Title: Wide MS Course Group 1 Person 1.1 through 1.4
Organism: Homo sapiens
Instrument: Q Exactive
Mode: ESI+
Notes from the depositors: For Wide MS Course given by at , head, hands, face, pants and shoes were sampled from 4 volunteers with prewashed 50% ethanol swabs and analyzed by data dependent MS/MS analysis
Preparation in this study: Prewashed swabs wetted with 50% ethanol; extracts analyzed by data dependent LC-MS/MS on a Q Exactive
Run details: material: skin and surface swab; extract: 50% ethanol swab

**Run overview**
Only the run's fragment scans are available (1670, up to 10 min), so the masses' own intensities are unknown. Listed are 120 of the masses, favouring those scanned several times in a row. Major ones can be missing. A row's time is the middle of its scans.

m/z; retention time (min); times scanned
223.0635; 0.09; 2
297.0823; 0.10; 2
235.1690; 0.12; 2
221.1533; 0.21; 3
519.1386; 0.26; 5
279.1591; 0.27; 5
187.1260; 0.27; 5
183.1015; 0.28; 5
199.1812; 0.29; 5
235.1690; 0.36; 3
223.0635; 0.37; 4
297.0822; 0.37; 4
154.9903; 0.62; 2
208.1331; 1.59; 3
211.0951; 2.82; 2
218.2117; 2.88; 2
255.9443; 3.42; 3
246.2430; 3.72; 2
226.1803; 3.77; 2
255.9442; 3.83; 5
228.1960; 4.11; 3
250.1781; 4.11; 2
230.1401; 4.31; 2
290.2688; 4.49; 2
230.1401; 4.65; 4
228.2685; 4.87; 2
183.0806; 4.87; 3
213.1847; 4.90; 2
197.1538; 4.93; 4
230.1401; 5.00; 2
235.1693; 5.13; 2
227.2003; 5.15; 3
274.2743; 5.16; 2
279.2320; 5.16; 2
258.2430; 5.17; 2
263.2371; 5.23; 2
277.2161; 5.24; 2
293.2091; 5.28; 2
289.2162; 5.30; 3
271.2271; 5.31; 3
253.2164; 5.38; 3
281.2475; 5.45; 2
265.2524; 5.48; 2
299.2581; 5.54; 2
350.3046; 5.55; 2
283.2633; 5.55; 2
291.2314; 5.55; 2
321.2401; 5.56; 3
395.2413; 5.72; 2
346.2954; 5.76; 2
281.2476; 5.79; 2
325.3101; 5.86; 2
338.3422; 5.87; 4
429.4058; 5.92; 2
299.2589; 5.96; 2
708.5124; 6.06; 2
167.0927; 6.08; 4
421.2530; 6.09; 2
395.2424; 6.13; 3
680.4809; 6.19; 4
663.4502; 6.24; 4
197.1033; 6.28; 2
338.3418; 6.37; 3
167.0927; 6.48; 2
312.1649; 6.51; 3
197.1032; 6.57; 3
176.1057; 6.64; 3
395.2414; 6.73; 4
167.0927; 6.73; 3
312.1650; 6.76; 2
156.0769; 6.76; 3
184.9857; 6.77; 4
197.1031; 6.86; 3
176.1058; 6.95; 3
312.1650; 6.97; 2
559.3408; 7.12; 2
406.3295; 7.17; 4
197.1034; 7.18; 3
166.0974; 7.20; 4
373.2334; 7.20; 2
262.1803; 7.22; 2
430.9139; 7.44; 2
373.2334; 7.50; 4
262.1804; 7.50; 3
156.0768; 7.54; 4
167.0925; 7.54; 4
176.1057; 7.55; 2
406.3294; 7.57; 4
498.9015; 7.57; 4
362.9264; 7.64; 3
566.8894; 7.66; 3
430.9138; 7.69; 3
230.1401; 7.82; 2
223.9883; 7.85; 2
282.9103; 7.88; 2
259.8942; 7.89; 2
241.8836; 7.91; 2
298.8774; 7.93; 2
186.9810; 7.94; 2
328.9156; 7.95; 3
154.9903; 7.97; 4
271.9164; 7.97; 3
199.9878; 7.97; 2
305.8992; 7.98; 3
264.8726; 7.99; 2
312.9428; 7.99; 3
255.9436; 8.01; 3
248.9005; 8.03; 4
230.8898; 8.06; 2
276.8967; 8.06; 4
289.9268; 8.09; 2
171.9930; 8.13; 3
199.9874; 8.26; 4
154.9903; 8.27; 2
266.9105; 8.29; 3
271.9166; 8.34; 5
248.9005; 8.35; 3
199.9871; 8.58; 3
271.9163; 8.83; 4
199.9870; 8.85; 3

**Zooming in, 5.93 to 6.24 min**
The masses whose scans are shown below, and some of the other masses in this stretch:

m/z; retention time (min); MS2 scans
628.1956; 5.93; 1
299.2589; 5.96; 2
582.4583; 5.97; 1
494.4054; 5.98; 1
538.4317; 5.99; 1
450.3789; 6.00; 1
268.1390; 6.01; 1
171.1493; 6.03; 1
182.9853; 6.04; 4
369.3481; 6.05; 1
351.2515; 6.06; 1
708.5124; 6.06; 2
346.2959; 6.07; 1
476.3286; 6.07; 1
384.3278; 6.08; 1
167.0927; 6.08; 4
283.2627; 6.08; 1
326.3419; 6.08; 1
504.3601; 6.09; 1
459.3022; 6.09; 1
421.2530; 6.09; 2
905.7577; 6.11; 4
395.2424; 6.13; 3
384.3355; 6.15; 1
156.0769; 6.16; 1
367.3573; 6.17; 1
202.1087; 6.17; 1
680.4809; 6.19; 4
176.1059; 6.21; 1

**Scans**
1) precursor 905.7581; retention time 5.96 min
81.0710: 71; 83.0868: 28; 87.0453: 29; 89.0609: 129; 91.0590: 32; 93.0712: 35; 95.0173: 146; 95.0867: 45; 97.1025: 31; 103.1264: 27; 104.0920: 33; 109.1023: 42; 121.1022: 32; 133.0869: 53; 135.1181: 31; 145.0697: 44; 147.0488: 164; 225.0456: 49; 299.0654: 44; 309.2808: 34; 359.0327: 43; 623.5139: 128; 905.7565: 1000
Fragments with one fitting formula: 133.0869 C6H13O3+, 121.1022 C9H13+, 109.1023 C8H13+. Commonly read as 133.0869 (polyethylene glycol unit), though other structures fit.

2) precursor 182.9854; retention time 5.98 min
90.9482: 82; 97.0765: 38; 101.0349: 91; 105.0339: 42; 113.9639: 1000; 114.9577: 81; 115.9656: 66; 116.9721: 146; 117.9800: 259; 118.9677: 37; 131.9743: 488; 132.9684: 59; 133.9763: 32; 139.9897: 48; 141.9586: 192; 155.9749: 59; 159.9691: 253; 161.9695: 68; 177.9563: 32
Reads as inorganic or metal-containing ion. Confidence 0.80.

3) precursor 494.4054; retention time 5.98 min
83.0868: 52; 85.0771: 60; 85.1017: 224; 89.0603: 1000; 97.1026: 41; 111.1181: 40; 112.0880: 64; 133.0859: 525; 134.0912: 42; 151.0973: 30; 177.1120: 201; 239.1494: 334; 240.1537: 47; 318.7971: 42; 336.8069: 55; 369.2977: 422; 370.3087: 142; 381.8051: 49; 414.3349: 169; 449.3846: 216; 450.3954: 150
Likely formula C26H52O7 ([M+NH4]+, ion C26H56NO7+). Confidence 0.90.
Fragment ions:
83.0868: C6H11+
85.1017: C6H13+
239.1494: C10H23O6+
449.3846: C25H53O6+ (loss of CH3NO)

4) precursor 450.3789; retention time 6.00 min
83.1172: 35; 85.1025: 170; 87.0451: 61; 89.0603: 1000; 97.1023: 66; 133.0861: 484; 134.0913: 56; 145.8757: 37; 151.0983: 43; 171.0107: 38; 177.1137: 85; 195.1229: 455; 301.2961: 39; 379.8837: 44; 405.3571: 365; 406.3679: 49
Likely formula C24H48O6 ([M+NH4]+, ion C24H52NO6+). Confidence 0.94.
Fragment ions:
85.1025: C6H13+
87.0451: C4H7O2+
97.1023: C7H13+
195.1229: C8H19O5+

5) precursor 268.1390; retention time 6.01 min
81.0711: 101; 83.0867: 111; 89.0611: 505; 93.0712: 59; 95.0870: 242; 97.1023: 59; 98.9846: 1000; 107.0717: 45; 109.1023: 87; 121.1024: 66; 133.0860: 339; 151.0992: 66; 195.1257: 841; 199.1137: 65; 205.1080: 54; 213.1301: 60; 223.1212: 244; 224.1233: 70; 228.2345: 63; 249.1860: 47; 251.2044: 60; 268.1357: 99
Tentative composition C10H22NO7+. This spectrum alone may not be enough to confirm it. Much of the strong signal is not assigned to this ion.

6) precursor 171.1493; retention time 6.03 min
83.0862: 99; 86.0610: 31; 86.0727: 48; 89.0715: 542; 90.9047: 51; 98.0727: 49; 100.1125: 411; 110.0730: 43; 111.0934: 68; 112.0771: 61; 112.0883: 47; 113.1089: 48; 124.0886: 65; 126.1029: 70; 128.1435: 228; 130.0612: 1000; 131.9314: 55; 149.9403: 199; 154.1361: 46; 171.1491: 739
Tentative composition C9H19N2O+.

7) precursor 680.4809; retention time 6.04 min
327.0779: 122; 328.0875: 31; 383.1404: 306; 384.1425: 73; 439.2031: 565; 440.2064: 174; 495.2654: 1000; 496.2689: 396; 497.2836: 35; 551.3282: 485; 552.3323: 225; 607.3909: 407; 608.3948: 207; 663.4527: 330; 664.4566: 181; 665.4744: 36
Composition C42H67NO4P+; not identified further.

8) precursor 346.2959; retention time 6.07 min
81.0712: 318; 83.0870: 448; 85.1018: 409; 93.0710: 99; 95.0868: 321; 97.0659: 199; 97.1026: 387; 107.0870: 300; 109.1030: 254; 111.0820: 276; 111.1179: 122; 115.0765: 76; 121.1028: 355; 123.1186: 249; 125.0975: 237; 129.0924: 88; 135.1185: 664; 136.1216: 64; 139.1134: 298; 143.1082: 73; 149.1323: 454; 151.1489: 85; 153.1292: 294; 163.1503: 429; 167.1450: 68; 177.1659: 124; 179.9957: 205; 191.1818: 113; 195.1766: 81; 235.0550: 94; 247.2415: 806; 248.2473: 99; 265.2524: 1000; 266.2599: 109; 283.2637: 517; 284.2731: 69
Fragments with one fitting formula: 115.0765 C6H11O2+, 111.1179 C8H15+, 97.0659 C6H9O+, 85.1018 C6H13+.

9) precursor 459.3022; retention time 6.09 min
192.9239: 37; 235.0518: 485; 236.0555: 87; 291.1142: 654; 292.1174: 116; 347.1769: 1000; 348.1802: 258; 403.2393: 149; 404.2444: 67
Likely formula C28H43O3P ([M+H]+, ion C28H44O3P+). Confidence 0.91.
Fragment ions:
235.0518: C12H12O3P+
347.1769: C20H28O3P+
Candidates for C28H43O3P [M+H]+, with the chance of each:
bis(2,4-ditert-butylphenyl) hydrogen phosphite, CC(C)(C)c1ccc(OP(O)Oc2ccc(C(C)(C)C)cc2C(C)(C)C)c(C(C)(C)C)c1 49%
bis(3,5-ditert-butylphenyl) hydrogen phosphite, CC(C)(C)c1cc(OP(O)Oc2cc(C(C)(C)C)cc(C(C)(C)C)c2)cc(C(C)(C)C)c1 3%
bis(3,4-ditert-butylphenyl) hydrogen phosphite, CC(C)(C)c1ccc(OP(O)Oc2ccc(C(C)(C)C)c(C(C)(C)C)c2)cc1C(C)(C)C 3%
something else 45%

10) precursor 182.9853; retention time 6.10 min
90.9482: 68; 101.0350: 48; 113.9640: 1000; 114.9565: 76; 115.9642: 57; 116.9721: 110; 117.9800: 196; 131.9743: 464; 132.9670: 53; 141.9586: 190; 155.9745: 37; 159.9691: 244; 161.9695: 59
Reads as inorganic or metal-containing ion. Confidence 0.80.

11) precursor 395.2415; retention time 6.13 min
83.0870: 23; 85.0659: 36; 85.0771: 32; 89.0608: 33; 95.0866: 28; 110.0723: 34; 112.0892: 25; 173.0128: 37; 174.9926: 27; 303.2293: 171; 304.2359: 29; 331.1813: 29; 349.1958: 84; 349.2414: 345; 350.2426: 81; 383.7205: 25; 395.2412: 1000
Fragments with one fitting formula: 95.0866 C7H11+, 89.0608 C4H9O2+, 85.0659 C5H9O+.

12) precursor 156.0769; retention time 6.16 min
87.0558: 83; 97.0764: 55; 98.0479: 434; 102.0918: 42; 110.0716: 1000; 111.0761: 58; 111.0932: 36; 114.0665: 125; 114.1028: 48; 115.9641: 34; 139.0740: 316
[M+H]+ of C6H9N3O2, probably histidine, NC(Cc1c[nH]cn1)C(=O)O. Confidence 0.75.
Fragment ions:
87.0558: C3H7N2O+ (loss of C3H3NO)
97.0764: C5H9N2+ (loss of CHNO2)
110.0716: C5H8N3+ histidine immonium
114.0665: C4H8N3O+ (loss of C2H2O)
139.0740: C6H9N3O+•
Candidates for C6H9N3O2 [M+H]+, with the chance of each:
histidine, NC(Cc1c[nH]cn1)C(=O)O 75%
something else 25%

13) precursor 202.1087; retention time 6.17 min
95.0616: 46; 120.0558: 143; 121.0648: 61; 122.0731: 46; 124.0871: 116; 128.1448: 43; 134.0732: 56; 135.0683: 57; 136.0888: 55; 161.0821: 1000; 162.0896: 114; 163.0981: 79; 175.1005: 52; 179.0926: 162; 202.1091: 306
Composition C10H12N5+; not identified further. This scan alone may not settle the call. Confidence 0.98.
Fragment ions:
95.0616: C5H7N2+
120.0558: C6H6N3+ (loss of C4H6N2)
124.0871: C6H10N3+ (loss of C4H2N2)
161.0821: C8H9N4+ (loss of C2H3N)
163.0981: C8H11N4+ (loss of C2HN)
202.1091: C10H12N5+ precursor

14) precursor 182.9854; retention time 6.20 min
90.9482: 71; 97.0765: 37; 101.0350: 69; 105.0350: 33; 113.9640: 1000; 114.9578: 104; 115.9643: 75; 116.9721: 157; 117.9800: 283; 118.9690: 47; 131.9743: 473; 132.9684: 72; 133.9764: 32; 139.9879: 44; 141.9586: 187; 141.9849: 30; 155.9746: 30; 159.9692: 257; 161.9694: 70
Reads as inorganic or metal-containing ion. Confidence 0.80.

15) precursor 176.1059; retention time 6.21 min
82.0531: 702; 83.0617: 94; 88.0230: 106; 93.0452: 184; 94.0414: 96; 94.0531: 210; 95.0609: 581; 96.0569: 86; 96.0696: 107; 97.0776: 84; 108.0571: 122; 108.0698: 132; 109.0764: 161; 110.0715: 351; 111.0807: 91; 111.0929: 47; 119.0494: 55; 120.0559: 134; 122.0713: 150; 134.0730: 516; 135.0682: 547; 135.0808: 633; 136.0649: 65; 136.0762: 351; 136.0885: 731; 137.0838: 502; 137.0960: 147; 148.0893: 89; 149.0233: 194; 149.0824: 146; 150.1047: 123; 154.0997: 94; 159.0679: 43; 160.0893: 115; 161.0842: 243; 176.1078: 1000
Fragments with one fitting formula: 136.0762 C8H10NO+, 135.0808 C9H11O+, 122.0713 C6H8N3+, 120.0559 C6H6N3+, 111.0807 C7H11O+, 110.0715 C5H8N3+, 109.0764 C6H9N2+. Commonly read as 136.0762 (tyrosine immonium), 110.0715 (histidine immonium), though other structures fit.

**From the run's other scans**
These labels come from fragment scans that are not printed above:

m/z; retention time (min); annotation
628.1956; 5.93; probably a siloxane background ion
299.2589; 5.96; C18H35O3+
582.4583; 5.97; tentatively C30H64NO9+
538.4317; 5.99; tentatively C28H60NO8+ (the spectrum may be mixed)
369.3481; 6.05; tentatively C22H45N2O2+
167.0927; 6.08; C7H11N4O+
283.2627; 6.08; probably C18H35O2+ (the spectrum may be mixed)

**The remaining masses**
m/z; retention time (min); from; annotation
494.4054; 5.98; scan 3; probably C26H52O7 [M+NH4]+
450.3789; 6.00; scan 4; probably C24H48O6 [M+NH4]+
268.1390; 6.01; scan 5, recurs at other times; tentatively C10H22NO7+ (the spectrum may be mixed) (perhaps background, or a peak's tail)
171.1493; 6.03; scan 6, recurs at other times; tentatively C9H19N2O+ (perhaps background, or a peak's tail)
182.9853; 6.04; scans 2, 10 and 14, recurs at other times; probably an inorganic or metal-containing ion (perhaps background, or a peak's tail)
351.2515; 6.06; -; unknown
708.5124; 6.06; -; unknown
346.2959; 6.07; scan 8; unknown
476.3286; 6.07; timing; probably [M+NH4]+ of the molecule that gives 459.3022 (C28H43O3P)
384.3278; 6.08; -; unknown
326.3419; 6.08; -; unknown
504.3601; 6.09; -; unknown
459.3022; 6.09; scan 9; probably C28H43O3P [M+H]+
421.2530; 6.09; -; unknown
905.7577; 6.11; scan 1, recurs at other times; unknown (perhaps background, or a peak's tail)
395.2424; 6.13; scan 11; unknown
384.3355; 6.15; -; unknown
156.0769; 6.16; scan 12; likely histidine, C6H9N3O2 [M+H]+
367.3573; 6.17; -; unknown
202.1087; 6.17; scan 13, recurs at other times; probably C10H12N5+ (perhaps background, or a peak's tail)
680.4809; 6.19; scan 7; probably C42H67NO4P+
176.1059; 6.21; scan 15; unknown

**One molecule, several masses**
- At 6.09 min, 2 masses probably come from one molecule, C28H43O3P: 459.3022 [M+H]+ and 476.3286 [M+NH4]+.